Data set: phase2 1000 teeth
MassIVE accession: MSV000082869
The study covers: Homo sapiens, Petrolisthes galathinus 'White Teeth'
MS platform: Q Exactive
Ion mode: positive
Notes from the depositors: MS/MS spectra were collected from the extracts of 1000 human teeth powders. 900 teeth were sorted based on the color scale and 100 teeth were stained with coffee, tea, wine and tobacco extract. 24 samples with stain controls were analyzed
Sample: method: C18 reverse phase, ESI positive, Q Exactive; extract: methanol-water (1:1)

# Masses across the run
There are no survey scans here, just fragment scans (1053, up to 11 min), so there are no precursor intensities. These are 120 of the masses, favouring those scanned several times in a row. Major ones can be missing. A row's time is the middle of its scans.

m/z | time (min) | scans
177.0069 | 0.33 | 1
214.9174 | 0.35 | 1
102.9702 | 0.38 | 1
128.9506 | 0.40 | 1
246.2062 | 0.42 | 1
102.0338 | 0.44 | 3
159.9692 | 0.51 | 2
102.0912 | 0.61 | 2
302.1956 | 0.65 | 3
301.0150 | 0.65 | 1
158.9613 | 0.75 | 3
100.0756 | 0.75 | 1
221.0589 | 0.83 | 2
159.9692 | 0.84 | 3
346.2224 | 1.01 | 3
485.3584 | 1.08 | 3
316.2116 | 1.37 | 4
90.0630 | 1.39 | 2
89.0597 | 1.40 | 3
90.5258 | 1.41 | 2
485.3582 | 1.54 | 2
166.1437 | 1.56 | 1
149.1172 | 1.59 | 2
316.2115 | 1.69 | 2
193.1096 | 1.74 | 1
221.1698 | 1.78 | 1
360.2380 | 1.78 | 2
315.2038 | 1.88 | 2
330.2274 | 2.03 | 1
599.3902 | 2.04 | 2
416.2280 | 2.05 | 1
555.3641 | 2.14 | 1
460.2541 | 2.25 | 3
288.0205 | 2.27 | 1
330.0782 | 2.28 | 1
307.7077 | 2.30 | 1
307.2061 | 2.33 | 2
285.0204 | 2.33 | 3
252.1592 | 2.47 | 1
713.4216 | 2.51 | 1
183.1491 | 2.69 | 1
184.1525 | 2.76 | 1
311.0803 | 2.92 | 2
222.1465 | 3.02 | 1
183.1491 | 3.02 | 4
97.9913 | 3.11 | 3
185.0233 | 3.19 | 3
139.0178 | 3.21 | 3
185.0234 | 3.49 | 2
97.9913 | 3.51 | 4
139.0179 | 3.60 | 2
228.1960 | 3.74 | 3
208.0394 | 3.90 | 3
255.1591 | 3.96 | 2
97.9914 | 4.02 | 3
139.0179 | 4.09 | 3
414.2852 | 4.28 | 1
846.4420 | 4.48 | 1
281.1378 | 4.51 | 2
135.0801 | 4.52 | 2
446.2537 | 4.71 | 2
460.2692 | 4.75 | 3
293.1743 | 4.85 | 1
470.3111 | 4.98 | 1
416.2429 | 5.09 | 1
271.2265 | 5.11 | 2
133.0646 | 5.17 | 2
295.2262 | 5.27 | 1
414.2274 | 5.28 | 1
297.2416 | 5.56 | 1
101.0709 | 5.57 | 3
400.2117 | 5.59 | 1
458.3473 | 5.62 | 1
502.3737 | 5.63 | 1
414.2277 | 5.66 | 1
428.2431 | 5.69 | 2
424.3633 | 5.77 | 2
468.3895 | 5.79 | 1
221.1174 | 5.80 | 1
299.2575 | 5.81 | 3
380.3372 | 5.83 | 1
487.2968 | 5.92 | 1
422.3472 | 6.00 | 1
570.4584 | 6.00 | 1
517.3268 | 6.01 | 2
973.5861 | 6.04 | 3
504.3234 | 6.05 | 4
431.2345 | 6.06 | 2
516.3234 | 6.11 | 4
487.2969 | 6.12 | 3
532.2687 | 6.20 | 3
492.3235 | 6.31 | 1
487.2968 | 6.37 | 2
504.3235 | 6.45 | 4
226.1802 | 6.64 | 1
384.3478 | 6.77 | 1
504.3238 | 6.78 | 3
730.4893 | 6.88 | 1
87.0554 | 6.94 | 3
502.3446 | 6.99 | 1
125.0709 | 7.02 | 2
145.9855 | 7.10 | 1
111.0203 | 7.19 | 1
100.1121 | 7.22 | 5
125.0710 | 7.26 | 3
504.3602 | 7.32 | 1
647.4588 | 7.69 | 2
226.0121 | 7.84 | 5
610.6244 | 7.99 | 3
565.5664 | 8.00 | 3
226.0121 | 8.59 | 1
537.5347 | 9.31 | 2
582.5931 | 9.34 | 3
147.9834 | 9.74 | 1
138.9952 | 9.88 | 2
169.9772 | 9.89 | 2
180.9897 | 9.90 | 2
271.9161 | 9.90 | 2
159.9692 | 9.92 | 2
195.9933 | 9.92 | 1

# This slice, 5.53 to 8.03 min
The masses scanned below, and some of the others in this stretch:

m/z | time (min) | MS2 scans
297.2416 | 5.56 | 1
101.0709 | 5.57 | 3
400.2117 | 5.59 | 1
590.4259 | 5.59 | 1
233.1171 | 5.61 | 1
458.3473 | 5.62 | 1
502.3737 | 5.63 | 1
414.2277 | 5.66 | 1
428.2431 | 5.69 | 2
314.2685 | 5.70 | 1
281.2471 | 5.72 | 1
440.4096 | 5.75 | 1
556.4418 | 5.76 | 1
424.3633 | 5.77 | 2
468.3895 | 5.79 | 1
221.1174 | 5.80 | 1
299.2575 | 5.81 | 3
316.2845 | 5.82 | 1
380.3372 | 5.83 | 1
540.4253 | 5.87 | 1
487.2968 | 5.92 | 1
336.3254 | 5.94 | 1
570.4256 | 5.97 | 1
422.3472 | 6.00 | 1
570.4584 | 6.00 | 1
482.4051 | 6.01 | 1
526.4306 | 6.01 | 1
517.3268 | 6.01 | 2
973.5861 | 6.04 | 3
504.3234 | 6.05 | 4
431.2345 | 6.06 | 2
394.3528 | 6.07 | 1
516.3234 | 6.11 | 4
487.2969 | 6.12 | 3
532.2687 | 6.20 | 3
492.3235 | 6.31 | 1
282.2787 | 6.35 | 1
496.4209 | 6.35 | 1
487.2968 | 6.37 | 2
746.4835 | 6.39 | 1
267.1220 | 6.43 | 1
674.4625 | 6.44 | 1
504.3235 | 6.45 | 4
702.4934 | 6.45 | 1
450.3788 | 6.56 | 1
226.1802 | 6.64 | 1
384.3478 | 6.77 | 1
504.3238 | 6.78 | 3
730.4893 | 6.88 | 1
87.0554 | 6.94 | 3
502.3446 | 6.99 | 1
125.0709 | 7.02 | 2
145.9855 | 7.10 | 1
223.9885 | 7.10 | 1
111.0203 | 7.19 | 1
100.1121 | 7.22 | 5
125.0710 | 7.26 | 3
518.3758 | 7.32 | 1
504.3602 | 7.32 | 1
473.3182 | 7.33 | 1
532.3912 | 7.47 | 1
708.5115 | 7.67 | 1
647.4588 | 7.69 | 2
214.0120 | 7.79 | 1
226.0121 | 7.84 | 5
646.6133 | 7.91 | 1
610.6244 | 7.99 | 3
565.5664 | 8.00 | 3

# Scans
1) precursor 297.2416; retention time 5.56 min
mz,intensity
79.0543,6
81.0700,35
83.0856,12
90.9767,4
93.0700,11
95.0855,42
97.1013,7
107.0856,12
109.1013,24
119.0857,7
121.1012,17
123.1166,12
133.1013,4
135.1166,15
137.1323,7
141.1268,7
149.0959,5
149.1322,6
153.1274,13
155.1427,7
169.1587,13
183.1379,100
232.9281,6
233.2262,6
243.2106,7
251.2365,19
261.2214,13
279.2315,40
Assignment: Composition C18H33O3+; not identified further.
Fragment ions: 279.2315 C18H31O2+ (loss of H2O); 261.2214 C18H29O+ (loss of 2 H2O); 251.2365 C17H31O+ (loss of CH2O2); 243.2106 C18H27+ (loss of 3 H2O); 233.2262 C17H29+ (loss of CH2O2 + H2O); 183.1379 C11H19O2+ (loss of C7H14O); 169.1587 C11H21O+ (loss of C7H12O2); 155.1427 C10H19O+ (loss of C8H14O2); 153.1274 C10H17O+ (loss of C8H16O2); 149.1322 C11H17+ (loss of C7H16O3); 149.0959 C10H13O+; 141.1268 C9H17O+ (loss of C9H16O2); 137.1323 C10H17+ (loss of C8H16O3); 135.1166 C10H15+ (loss of C8H18O3); 133.1013 C10H13+; 123.1166 C9H15+ (loss of C9H18O3); 121.1012 C9H13+ (loss of C9H20O3); 119.0857 C9H11+; 109.1013 C8H13+ (loss of C10H20O3); 107.0856 C8H11+ (loss of C10H22O3); 97.1013 C7H13+; 95.0855 C7H11+; 93.0700 C7H9+; 83.0856 C6H11+; 81.0700 C6H9+; 79.0543 C6H7+

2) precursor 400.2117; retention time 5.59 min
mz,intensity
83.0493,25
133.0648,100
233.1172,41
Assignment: Ion C23H30NO5+, likely [M+NH4]+ of C23H26O5; structure open. Likely class: Benzene and substituted derivatives.
Fragment ions: 233.1172 C14H17O3+ (loss of C9H13NO2); 133.0648 C9H9O+; 83.0493 C5H7O+

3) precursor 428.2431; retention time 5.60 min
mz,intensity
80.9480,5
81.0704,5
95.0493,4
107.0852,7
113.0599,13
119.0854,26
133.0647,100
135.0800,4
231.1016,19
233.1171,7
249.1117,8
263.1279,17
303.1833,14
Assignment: Tentative composition C25H34NO5+.
Fragment ions: 303.1833 C18H25NO3+•; 263.1279 C15H19O4+ (loss of C10H15NO); 249.1117 C14H17O4+ (loss of C11H17NO); 233.1171 C14H17O3+ (loss of C11H17NO2); 231.1016 C14H15O3+ (loss of C11H19NO2); 135.0800 C9H11O+; 133.0647 C9H9O+; 119.0854 C9H11+; 113.0599 C6H9O2+; 107.0852 C8H11+; 95.0493 C6H7O+; 81.0704 C6H9+

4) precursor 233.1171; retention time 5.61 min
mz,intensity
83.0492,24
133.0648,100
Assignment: Composition C14H17O3+; not identified further.
Fragment ions: 133.0648 C9H9O+ (loss of C5H8O2); 83.0492 C5H7O+ (loss of C9H10O2)

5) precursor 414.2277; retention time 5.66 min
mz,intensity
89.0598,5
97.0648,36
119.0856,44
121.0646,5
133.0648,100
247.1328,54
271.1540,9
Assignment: Composition C24H32NO5+; not identified further. Likely class: Benzene and substituted derivatives.
Fragment ions: 271.1540 C14H23O5+ (loss of C10H9N); 247.1328 C15H19O3+ (loss of C9H13NO2); 133.0648 C9H9O+; 121.0646 C8H9O+; 119.0856 C9H11+; 97.0648 C6H9O+

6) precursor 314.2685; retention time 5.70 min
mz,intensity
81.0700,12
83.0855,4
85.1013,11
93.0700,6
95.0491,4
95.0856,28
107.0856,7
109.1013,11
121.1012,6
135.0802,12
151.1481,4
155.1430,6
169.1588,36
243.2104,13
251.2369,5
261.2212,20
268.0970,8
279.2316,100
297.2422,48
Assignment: Composition C18H36NO3+; not identified further.
Fragment ions: 297.2422 C18H33O3+ (loss of NH3); 279.2316 C18H31O2+ (loss of H2O + NH3); 261.2212 C18H29O+ (loss of 2 H2O + NH3); 251.2369 C17H31O+ (loss of CH5NO2); 243.2104 C18H27+; 169.1588 C11H21O+ (loss of C7H15NO2); 155.1430 C10H19O+ (loss of C8H17NO2); 151.1481 C11H19+ (loss of C7H17NO3); 135.0802 C9H11O+; 121.1012 C9H13+; 109.1013 C8H13+; 107.0856 C8H11+; 95.0856 C7H11+; 95.0491 C6H7O+; 93.0700 C7H9+; 85.1013 C6H13+; 83.0855 C6H11+; 81.0700 C6H9+

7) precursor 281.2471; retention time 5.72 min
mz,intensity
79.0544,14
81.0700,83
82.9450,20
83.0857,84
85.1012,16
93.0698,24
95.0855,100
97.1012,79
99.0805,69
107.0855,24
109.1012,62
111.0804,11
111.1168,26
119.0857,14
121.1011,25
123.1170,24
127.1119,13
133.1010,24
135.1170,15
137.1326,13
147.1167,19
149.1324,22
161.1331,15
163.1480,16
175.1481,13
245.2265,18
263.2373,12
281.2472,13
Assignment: Composition C18H33O2+; not identified further. Likely class: Fatty Acyls.
Fragment ions: 281.2472 C18H33O2+ precursor; 263.2373 C18H31O+ (loss of H2O); 245.2265 C18H29+ (loss of 2 H2O); 163.1480 C12H19+ (loss of C6H14O2); 149.1324 C11H17+ (loss of C7H16O2); 147.1167 C11H15+; 137.1326 C10H17+ (loss of C8H16O2); 135.1170 C10H15+ (loss of C8H18O2); 133.1010 C10H13+; 127.1119 C8H15O+ (loss of C10H18O); 123.1170 C9H15+ (loss of C9H18O2); 121.1011 C9H13+ (loss of C9H20O2); 119.0857 C9H11+; 111.1168 C8H15+ (loss of C10H18O2); 111.0804 C7H11O+ (loss of C11H22O); 109.1012 C8H13+ (loss of C10H20O2); 107.0855 C8H11+ (loss of C10H22O2); 99.0805 C6H11O+ (loss of C12H22O); 97.1012 C7H13+ (loss of C11H20O2); 95.0855 C7H11+ (loss of C11H22O2); 93.0698 C7H9+ (loss of C11H24O2); 85.1012 C6H13+ (loss of C12H20O2); 83.0857 C6H11+ (loss of C12H22O2); 81.0700 C6H9+; 79.0544 C6H7+

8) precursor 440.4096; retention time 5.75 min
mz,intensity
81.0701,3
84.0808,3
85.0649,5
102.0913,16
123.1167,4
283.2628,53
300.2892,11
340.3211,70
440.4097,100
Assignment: Ion C27H54NO3+, likely [M+H]+ of C27H53NO3; structure open. Likely class: Fatty Acyls.
Fragment ions: 440.4097 C27H54NO3+ precursor; 340.3211 C21H42NO2+ (loss of C6H12O); 300.2892 C18H38NO2+ (loss of C9H16O); 283.2628 C18H35O2+ (loss of C9H19NO); 123.1167 C9H15+; 102.0913 C5H12NO+; 85.0649 C5H9O+; 84.0808 C5H10N+; 81.0701 C6H9+
Chance of each structure for C27H53NO3 [M+H]+: CCCCCCCCCCCCCCCC(=O)OCCN1C(C)(C)CC(O)CC1(C)C (in silico) 0.20; something else 0.80

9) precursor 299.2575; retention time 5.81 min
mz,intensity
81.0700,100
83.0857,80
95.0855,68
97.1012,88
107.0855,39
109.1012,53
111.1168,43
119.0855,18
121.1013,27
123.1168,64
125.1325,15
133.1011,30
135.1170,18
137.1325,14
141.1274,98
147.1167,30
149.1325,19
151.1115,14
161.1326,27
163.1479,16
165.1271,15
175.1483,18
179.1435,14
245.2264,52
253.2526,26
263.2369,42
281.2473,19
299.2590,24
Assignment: Composition C18H35O3+; not identified further.
Fragment ions: 299.2590 C18H35O3+ precursor; 281.2473 C18H33O2+ (loss of H2O); 263.2369 C18H31O+ (loss of 2 H2O); 253.2526 C17H33O+ (loss of CH2O2); 245.2264 C18H29+ (loss of 3 H2O); 163.1479 C12H19+; 161.1326 C12H17+; 151.1115 C10H15O+; 149.1325 C11H17+; 147.1167 C11H15+; 141.1274 C9H17O+ (loss of C9H18O2); 137.1325 C10H17+ (loss of C8H18O3); 135.1170 C10H15+; 133.1011 C10H13+; 125.1325 C9H17+ (loss of C9H18O3); 123.1168 C9H15+ (loss of C9H20O3); 121.1013 C9H13+; 119.0855 C9H11+; 111.1168 C8H15+ (loss of C10H20O3); 109.1012 C8H13+ (loss of C10H22O3); 107.0855 C8H11+; 97.1012 C7H13+; 95.0855 C7H11+; 83.0857 C6H11+; 81.0700 C6H9+

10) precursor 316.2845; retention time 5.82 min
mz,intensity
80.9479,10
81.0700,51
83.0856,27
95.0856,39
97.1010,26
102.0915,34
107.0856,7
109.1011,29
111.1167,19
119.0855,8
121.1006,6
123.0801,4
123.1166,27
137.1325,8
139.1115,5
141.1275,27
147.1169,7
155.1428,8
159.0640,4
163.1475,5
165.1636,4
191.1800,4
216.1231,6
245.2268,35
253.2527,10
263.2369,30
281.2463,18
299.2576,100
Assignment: Composition C18H38NO3+; not identified further. Likely class: Fatty Acyls.
Fragment ions: 299.2576 C18H35O3+ (loss of NH3); 281.2463 C18H33O2+ (loss of H2O + NH3); 263.2369 C18H31O+ (loss of 2 H2O + NH3); 253.2527 C17H33O+ (loss of CH5NO2); 245.2268 C18H29+; 165.1636 C12H21+; 163.1475 C12H19+; 155.1428 C10H19O+ (loss of C8H19NO2); 147.1169 C11H15+; 141.1275 C9H17O+ (loss of C9H21NO2); 139.1115 C9H15O+; 137.1325 C10H17+; 123.1166 C9H15+; 123.0801 C8H11O+; 121.1006 C9H13+; 119.0855 C9H11+; 111.1167 C8H15+; 109.1011 C8H13+; 107.0856 C8H11+; 97.1010 C7H13+; 95.0856 C7H11+; 83.0856 C6H11+; 81.0700 C6H9+

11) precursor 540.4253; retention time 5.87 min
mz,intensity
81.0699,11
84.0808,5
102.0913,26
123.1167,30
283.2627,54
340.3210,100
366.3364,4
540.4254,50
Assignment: Composition C31H58NO6+; not identified further. Likely class: Fatty Acyls.
Fragment ions: 540.4254 C31H58NO6+ precursor; 366.3364 C23H44NO2+ (loss of C8H14O4); 340.3210 C21H42NO2+; 283.2627 C18H35O2+; 123.1167 C9H15+; 102.0913 C5H12NO+; 84.0808 C5H10N+; 81.0699 C6H9+

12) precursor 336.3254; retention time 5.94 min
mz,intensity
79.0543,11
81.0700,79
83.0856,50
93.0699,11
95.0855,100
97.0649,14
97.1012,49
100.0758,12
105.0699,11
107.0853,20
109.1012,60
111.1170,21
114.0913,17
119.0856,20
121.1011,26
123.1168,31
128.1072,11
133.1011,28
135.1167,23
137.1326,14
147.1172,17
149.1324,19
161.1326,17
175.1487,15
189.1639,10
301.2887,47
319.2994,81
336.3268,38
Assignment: Ion C22H42NO+, likely [M+H]+ of C22H41NO; structure open.
Fragment ions: 336.3268 C22H42NO+ precursor; 319.2994 C22H39O+ (loss of NH3); 301.2887 C22H37+ (loss of H2O + NH3); 175.1487 C13H19+; 161.1326 C12H17+; 149.1324 C11H17+ (loss of C11H25NO); 147.1172 C11H15+; 137.1326 C10H17+ (loss of C12H25NO); 135.1167 C10H15+; 133.1011 C10H13+; 128.1072 C7H14NO+; 123.1168 C9H15+; 121.1011 C9H13+; 119.0856 C9H11+; 114.0913 C6H12NO+; 111.1170 C8H15+; 109.1012 C8H13+; 107.0853 C8H11+; 105.0699 C8H9+; 100.0758 C5H10NO+; 97.1012 C7H13+; 97.0649 C6H9O+; 95.0855 C7H11+; 93.0699 C7H9+; 83.0856 C6H11+; 81.0700 C6H9+; 79.0543 C6H7+

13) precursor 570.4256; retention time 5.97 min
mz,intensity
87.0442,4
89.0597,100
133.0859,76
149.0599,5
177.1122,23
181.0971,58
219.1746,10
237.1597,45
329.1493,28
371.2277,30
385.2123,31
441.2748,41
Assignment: Best structure, with high confidence: Antioxidant 1024, CC(C)(C)c1cc(CCC(=O)NNC(=O)CCc2cc(C(C)(C)C)c(O)c(C(C)(C)C)c2)cc(C(C)(C)C)c1O (C34H52N2O4, [M+NH4]+).
Fragment ions: 441.2748 C26H37N2O4+ (loss of C8H19N); 385.2123 C22H29N2O4+ (loss of C12H27N); 329.1493 C18H21N2O4+; 237.1597 C13H21N2O2+; 219.1746 C15H23O+ (piece *Cc1cc(C(C)(C)C)c(O)c(C(C)(C)C)c1); 181.0971 C9H13N2O2+; 149.0599 C9H9O2+; 87.0442 C4H7O2+
Chance of each structure for C34H52N2O4 [M+NH4]+: Antioxidant 1024, CC(C)(C)c1cc(CCC(=O)NNC(=O)CCc2cc(C(C)(C)C)c(O)c(C(C)(C)C)c2)cc(C(C)(C)C)c1O 0.92; something else 0.08

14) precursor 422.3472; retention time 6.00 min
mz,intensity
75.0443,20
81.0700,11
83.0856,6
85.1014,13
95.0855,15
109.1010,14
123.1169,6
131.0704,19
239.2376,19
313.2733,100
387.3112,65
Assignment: Ion C22H48NO6+, likely [M+NH4]+ of C22H44O6; structure open. Likely class: Glycerolipids.
Fragment ions: 387.3112 C22H43O5+ (loss of H2O + NH3); 313.2733 C19H37O3+; 131.0704 C6H11O3+; 123.1169 C9H15+; 109.1010 C8H13+; 95.0855 C7H11+; 85.1014 C6H13+; 83.0856 C6H11+; 81.0700 C6H9+; 75.0443 C3H7O2+
Chance of each structure for C22H44O6 [M+NH4]+: [3-(2,3-dihydroxypropoxy)-2-hydroxypropyl] hexadecanoate, CCCCCCCCCCCCCCCC(=O)OCC(O)COCC(O)CO 0.44; CC(C)CCCCCCCCCCCCC(=O)OCC(O)COCC(O)CO 0.05; [2-(2,3-dihydroxypropoxy)-3-hydroxypropyl] hexadecanoate, CCCCCCCCCCCCCCCC(=O)OCC(CO)OCC(O)CO 0.04; CCCCCCCCCCCCCCCC(=O)OC(CO)COCC(O)CO (in silico) 0.03; something else 0.44

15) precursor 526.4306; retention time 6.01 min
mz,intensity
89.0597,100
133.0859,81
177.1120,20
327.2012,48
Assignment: Ion C27H60NO8+, likely [M+NH4]+ of C27H56O8; structure open. Likely class: Organooxygen compounds.
Fragment ions: 327.2012 C14H31O8+ (loss of C13H29N)
Chance of each structure for C27H56O8 [M+NH4]+: CCCCCCCCCCCCCOCCOCCOCCOCCOCCOCCOCCO 0.19; CCCCCCCCCCCC(C)OCCOCCOCCOCCOCCOCCOCCO (in silico) 0.10; something else 0.71

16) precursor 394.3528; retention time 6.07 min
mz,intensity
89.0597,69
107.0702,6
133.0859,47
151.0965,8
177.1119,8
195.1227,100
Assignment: Ion C21H48NO5+, likely [M+NH4]+ of C21H44O5; structure open. Likely class: Organooxygen compounds.
Fragment ions: 195.1227 C8H19O5+ (loss of C13H29N); 151.0965 C6H15O4+; 107.0702 C4H11O3+
Chance of each structure for C21H44O5 [M+NH4]+: 2-[2-[2-(2-tridecoxyethoxy)ethoxy]ethoxy]ethanol, CCCCCCCCCCCCCOCCOCCOCCOCCO 0.13; 2-[2-[2-(2-tridecan-7-yloxyethoxy)ethoxy]ethoxy]ethanol, CCCCCCC(CCCCCC)OCCOCCOCCOCCO 0.06; CCCCCCCCCCCC(C)OCCOCCOCCOCCO (in silico) 0.04; something else 0.77

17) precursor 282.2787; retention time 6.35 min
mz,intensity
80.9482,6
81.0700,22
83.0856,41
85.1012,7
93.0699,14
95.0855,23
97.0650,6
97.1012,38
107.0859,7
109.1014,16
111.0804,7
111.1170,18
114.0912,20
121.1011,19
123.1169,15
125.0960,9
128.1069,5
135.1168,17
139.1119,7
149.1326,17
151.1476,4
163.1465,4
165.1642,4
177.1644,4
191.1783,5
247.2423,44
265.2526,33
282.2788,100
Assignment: Tentative: FA 18:1 amide (C18H35NO, [M+H]+). Belongs to fatty acid amide.
Fragment ions: 282.2788 C18H36NO+ precursor; 265.2526 C18H33O+ (loss of NH3); 247.2423 C18H31+ (loss of H2O + NH3); 165.1642 C12H21+ (loss of C6H15NO); 151.1476 C11H19+ (loss of C7H17NO); 149.1326 C11H17+; 139.1119 C9H15O+ (loss of C9H21N); 135.1168 C10H15+; 128.1069 C7H14NO+ (loss of C11H22); 125.0960 C8H13O+ (loss of C10H23N); 123.1169 C9H15+ (loss of C9H21NO); 121.1011 C9H13+; 114.0912 C6H12NO+ (loss of C12H24); 111.1170 C8H15+ (loss of C10H21NO); 109.1014 C8H13+ (loss of C10H23NO); 107.0859 C8H11+; 97.1012 C7H13+ (loss of C11H23NO); 95.0855 C7H11+ (loss of C11H25NO); 93.0699 C7H9+; 85.1012 C6H13+ (loss of C12H23NO); 83.0856 C6H11+ (loss of C12H25NO); 81.0700 C6H9+

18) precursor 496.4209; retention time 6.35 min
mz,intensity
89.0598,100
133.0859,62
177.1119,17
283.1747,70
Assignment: Ion C26H58NO7+, likely [M+NH4]+ of C26H54O7; structure open. Likely class: Organooxygen compounds.
Fragment ions: 283.1747 C12H27O7+

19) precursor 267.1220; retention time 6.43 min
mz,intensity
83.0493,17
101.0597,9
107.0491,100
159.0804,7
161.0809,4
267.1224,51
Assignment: Composition C14H19O5+; not identified further.
Fragment ions: 267.1224 C14H19O5+ precursor; 161.0809 C7H13O4+ (loss of C7H6O); 159.0804 C11H11O+ (loss of C3H8O4); 107.0491 C7H7O+ (loss of C7H12O4); 101.0597 C5H9O2+ (loss of C9H10O3); 83.0493 C5H7O+ (loss of C9H12O4)

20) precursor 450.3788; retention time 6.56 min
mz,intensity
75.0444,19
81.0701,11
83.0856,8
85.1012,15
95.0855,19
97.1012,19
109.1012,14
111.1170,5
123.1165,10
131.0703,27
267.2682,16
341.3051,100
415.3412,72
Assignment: Ion C24H52NO6+, likely [M+NH4]+ of C24H48O6; structure open. Likely class: Glycerolipids.
Fragment ions: 415.3412 C24H47O5+ (loss of H2O + NH3); 341.3051 C21H41O3+; 131.0703 C6H11O3+; 123.1165 C9H15+; 111.1170 C8H15+; 109.1012 C8H13+; 97.1012 C7H13+; 95.0855 C7H11+; 85.1012 C6H13+; 83.0856 C6H11+; 81.0701 C6H9+; 75.0444 C3H7O2+
Chance of each structure for C24H48O6 [M+NH4]+: 3-(2,3-Dihydroxypropoxy)-2-hydroxypropyl stearate, CCCCCCCCCCCCCCCCCC(=O)OCC(O)COCC(O)CO 0.49; CCCCCCCCCCCCCCCCCC(=O)OC(CO)COCC(O)CO 0.09; CC(C)CCCCCCCCCCCCCCC(=O)OCC(O)COCC(O)CO 0.07; [2-(2,3-dihydroxypropoxy)-3-hydroxypropyl] octadecanoate, CCCCCCCCCCCCCCCCCC(=O)OCC(CO)OCC(O)CO 0.04; something else 0.31

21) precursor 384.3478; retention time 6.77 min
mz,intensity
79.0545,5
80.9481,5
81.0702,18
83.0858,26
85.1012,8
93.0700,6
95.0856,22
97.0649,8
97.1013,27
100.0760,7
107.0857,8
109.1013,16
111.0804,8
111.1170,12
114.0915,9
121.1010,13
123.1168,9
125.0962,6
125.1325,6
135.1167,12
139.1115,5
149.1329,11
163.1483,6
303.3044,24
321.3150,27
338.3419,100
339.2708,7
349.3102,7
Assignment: Ion C23H46NO3+, likely [M+H]+ of C23H45NO3; structure open.
Fragment ions: 349.3102 C23H41O2+ (loss of H2O + NH3); 338.3419 C22H44NO+ (loss of CH2O2); 321.3150 C22H41O+ (loss of CH5NO2); 303.3044 C22H39+; 163.1483 C12H19+; 149.1329 C11H17+; 139.1115 C9H15O+; 135.1167 C10H15+; 125.1325 C9H17+; 125.0962 C8H13O+; 123.1168 C9H15+; 121.1010 C9H13+; 114.0915 C6H12NO+; 111.1170 C8H15+; 111.0804 C7H11O+; 109.1013 C8H13+; 107.0857 C8H11+; 100.0760 C5H10NO+; 97.1013 C7H13+; 97.0649 C6H9O+; 95.0856 C7H11+; 93.0700 C7H9+; 85.1012 C6H13+; 83.0858 C6H11+; 81.0702 C6H9+; 79.0545 C6H7+
Chance of each structure for C23H45NO3 [M+H]+: 23-amino-23-oxotricosanoic acid, NC(=O)CCCCCCCCCCCCCCCCCCCCCC(=O)O 0.14; something else 0.86

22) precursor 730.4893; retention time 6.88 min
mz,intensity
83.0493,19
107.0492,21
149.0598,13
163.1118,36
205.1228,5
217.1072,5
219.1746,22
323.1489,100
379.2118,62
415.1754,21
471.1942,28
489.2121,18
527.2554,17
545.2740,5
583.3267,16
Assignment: Ion C42H68NO9+, likely [M+NH4]+ of C42H64O9; structure open. Likely class: Benzene and substituted derivatives.
Fragment ions: 545.2740 C30H41O9+ (loss of C12H27N); 489.2121 C26H33O9+; 415.1754 C23H27O7+; 379.2118 C21H31O6+; 323.1489 C17H23O6+; 219.1746 C15H23O+; 217.1072 C10H17O5+; 205.1228 C13H17O2+; 163.1118 C11H15O+; 149.0598 C9H9O2+; 107.0492 C7H7O+; 83.0493 C5H7O+
Chance of each structure for C42H64O9 [M+NH4]+: CCC(=O)OCC(CO)(COC(=O)CCc1cc(C(C)(C)C)c(O)c(C(C)(C)C)c1)COC(=O)CCc1cc(C(C)(C)C)c(O)c(C(C)(C)C)c1 (in silico) 0.12; CC(C)(C)c1cc(CCC(=O)OCC(CO)(COCC2CO2)COC(=O)CCc2cc(C(C)(C)C)c(O)c(C(C)(C)C)c2)cc(C(C)(C)C)c1O (in silico) 0.08; something else 0.80

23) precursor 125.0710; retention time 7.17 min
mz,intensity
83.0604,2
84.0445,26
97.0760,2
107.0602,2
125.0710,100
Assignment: Composition C6H9N2O+; not identified further.
Fragment ions: 125.0710 C6H9N2O+ precursor; 107.0602 C6H7N2+ (loss of H2O); 97.0760 C5H9N2+ (loss of CO); 84.0445 C4H6NO+ (loss of C2H3N); 83.0604 C4H7N2+ (loss of C2H2O)

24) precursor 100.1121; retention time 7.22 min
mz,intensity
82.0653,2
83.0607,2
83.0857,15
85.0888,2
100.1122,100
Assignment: Composition C6H14N+; not identified further.
Fragment ions: 100.1122 C6H14N+ precursor; 83.0857 C6H11+ (loss of NH3)

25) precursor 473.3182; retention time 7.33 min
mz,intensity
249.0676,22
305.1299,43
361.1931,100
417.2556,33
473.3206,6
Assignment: Ion C29H46O3P+, likely [M+H]+ of C29H45O3P; structure open. Likely class: Benzene and substituted derivatives.
Fragment ions: 473.3206 C29H46O3P+ precursor; 417.2556 C25H38O3P+ (loss of C4H8); 361.1931 C21H30O3P+ (loss of C8H16); 305.1299 C17H22O3P+ (loss of C12H24); 249.0676 C13H14O3P+
Chance of each structure for C29H45O3P [M+H]+: CC(C)(C)c1ccc(OP(C)(=O)Oc2ccc(C(C)(C)C)cc2C(C)(C)C)c(C(C)(C)C)c1 0.25; bis(2,4-ditert-butylphenyl) methyl phosphite, COP(Oc1ccc(C(C)(C)C)cc1C(C)(C)C)Oc1ccc(C(C)(C)C)cc1C(C)(C)C 0.14; Cc1cc(C(C)(C)C)c(OP(O)Oc2ccc(C(C)(C)C)cc2C(C)(C)C)c(C(C)(C)C)c1 0.11; something else 0.50

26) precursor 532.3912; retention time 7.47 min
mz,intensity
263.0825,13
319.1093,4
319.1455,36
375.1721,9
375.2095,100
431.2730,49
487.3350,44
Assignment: Composition C32H55NO3P+; not identified further. Likely class: Benzene and substituted derivatives.
Fragment ions: 487.3350 C30H48O3P+ (loss of C2H7N); 431.2730 C26H40O3P+ (loss of C6H15N); 375.2095 C22H32O3P+ (loss of C10H23N); 319.1455 C18H24O3P+; 263.0825 C14H16O3P+

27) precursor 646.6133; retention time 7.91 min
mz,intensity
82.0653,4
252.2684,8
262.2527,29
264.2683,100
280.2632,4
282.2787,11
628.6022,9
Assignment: Level 3: Cer 18:1;O2/24:2 | C42H79NO3 | [M+H]+.
Fragment ions: 628.6022 C42H78NO2+ (loss of H2O); 282.2787 C18H36NO+; 280.2632 C18H34NO+; 264.2683 C18H34N+; 262.2527 C18H32N+; 252.2684 C17H34N+; 82.0653 C5H8N+

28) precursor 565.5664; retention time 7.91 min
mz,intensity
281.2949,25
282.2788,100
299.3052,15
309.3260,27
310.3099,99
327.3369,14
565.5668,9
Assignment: Composition C36H73N2O2+; not identified further. Likely class: Fatty Acyls.
Fragment ions: 565.5668 C36H73N2O2+ precursor; 327.3369 C20H43N2O+; 310.3099 C20H40NO+; 309.3260 C20H41N2+; 299.3052 C18H39N2O+; 282.2788 C18H36NO+; 281.2949 C18H37N2+

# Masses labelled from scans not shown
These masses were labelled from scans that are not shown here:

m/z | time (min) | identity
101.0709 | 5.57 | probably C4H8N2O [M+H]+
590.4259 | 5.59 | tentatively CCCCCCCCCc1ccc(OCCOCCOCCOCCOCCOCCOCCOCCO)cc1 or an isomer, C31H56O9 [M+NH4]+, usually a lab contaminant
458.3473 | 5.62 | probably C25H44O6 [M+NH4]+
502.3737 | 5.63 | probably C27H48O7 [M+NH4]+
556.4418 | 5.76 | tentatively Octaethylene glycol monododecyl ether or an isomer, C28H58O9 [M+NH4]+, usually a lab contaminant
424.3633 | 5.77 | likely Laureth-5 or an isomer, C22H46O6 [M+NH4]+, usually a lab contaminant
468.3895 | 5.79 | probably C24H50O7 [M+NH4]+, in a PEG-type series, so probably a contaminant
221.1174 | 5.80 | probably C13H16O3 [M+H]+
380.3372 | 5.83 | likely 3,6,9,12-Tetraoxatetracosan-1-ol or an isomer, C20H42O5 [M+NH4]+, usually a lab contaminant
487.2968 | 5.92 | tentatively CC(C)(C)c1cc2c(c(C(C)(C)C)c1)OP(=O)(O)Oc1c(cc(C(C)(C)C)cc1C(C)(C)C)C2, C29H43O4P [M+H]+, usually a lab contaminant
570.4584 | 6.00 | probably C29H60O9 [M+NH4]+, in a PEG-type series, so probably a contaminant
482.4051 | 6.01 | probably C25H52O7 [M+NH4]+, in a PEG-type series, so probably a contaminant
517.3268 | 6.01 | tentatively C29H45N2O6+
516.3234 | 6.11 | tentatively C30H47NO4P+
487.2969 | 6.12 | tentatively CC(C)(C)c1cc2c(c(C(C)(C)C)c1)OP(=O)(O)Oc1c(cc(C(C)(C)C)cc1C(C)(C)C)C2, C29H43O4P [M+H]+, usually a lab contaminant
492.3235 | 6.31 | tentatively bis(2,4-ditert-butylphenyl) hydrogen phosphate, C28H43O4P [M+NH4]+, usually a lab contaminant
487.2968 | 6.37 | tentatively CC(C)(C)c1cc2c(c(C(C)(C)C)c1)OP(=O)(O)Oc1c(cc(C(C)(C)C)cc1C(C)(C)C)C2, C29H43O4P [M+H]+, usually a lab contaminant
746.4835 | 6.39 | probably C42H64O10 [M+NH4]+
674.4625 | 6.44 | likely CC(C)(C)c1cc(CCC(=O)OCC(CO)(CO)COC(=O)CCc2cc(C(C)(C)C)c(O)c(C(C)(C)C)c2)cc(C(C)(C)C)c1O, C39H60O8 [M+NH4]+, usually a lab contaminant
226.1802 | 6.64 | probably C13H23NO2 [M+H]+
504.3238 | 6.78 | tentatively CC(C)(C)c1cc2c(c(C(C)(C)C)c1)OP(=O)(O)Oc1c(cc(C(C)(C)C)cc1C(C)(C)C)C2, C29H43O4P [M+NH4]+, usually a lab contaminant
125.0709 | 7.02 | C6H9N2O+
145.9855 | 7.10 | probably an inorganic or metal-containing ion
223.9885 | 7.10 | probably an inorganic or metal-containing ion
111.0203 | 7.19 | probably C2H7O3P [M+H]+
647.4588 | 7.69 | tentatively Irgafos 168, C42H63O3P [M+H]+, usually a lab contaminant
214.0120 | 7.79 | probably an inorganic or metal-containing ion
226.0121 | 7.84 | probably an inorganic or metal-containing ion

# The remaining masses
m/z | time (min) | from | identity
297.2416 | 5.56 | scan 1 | C18H33O3+
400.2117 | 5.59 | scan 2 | probably C23H26O5 [M+NH4]+
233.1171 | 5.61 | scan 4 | C14H17O3+
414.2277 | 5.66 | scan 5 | C24H32NO5+
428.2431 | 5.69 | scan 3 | tentatively C25H34NO5+
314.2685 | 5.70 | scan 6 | C18H36NO3+
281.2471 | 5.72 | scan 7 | C18H33O2+
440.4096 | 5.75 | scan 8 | probably C27H53NO3 [M+H]+
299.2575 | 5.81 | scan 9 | C18H35O3+
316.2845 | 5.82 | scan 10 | C18H38NO3+
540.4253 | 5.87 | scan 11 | C31H58NO6+
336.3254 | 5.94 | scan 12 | probably C22H41NO [M+H]+
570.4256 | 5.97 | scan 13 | Antioxidant 1024, C34H52N2O4 [M+NH4]+, usually a lab contaminant
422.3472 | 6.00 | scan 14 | probably C22H44O6 [M+NH4]+
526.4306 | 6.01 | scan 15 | probably C27H56O8 [M+NH4]+, in a PEG-type series, so probably a contaminant
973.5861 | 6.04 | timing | probably [2M+H]+ of the molecule that gives 487.2969 (C29H43O4P), usually a lab contaminant
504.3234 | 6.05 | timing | probably [M+NH4]+ of the molecule that gives 487.2969 (C29H43O4P), usually a lab contaminant
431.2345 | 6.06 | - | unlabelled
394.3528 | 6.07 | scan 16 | probably C21H44O5 [M+NH4]+, in a PEG-type series, so probably a contaminant
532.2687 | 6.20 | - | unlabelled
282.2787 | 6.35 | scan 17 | tentatively FA 18:1 amide or an isomer, C18H35NO [M+H]+, usually a lab contaminant
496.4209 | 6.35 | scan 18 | probably C26H54O7 [M+NH4]+
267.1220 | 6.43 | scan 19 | C14H19O5+
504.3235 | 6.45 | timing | probably [M+NH4]+ of the molecule that gives 487.2968 (C29H43O4P), usually a lab contaminant
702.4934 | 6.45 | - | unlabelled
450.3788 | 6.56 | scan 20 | probably C24H48O6 [M+NH4]+
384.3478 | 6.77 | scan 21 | probably C23H45NO3 [M+H]+
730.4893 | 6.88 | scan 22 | probably C42H64O9 [M+NH4]+
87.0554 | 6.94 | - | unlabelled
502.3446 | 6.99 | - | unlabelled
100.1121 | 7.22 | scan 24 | C6H14N+
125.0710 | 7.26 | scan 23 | C6H9N2O+
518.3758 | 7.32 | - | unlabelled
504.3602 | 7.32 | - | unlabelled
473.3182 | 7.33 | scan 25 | probably C29H45O3P [M+H]+
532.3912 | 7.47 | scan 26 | C32H55NO3P+
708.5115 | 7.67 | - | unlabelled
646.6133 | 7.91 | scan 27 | Cer 18:1;O2/24:2, C42H79NO3 [M+H]+
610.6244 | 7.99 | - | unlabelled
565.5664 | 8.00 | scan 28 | C36H73N2O2+

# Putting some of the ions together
- At 6.12 min, 3 masses probably come from one molecule, tentatively CC(C)(C)c1cc2c(c(C(C)(C)C)c1)OP(=O)(O)Oc1c(cc(C(C)(C)C)cc1C(C)(C)C)C2 (C29H43O4P), usually a lab contaminant: 487.2969 [M+H]+, 504.3234 [M+NH4]+ and 973.5861 [2M+H]+.
- At 6.37 min, 2 masses probably come from one molecule, tentatively CC(C)(C)c1cc2c(c(C(C)(C)C)c1)OP(=O)(O)Oc1c(cc(C(C)(C)C)cc1C(C)(C)C)C2 (C29H43O4P), usually a lab contaminant: 487.2968 [M+H]+ and 504.3235 [M+NH4]+.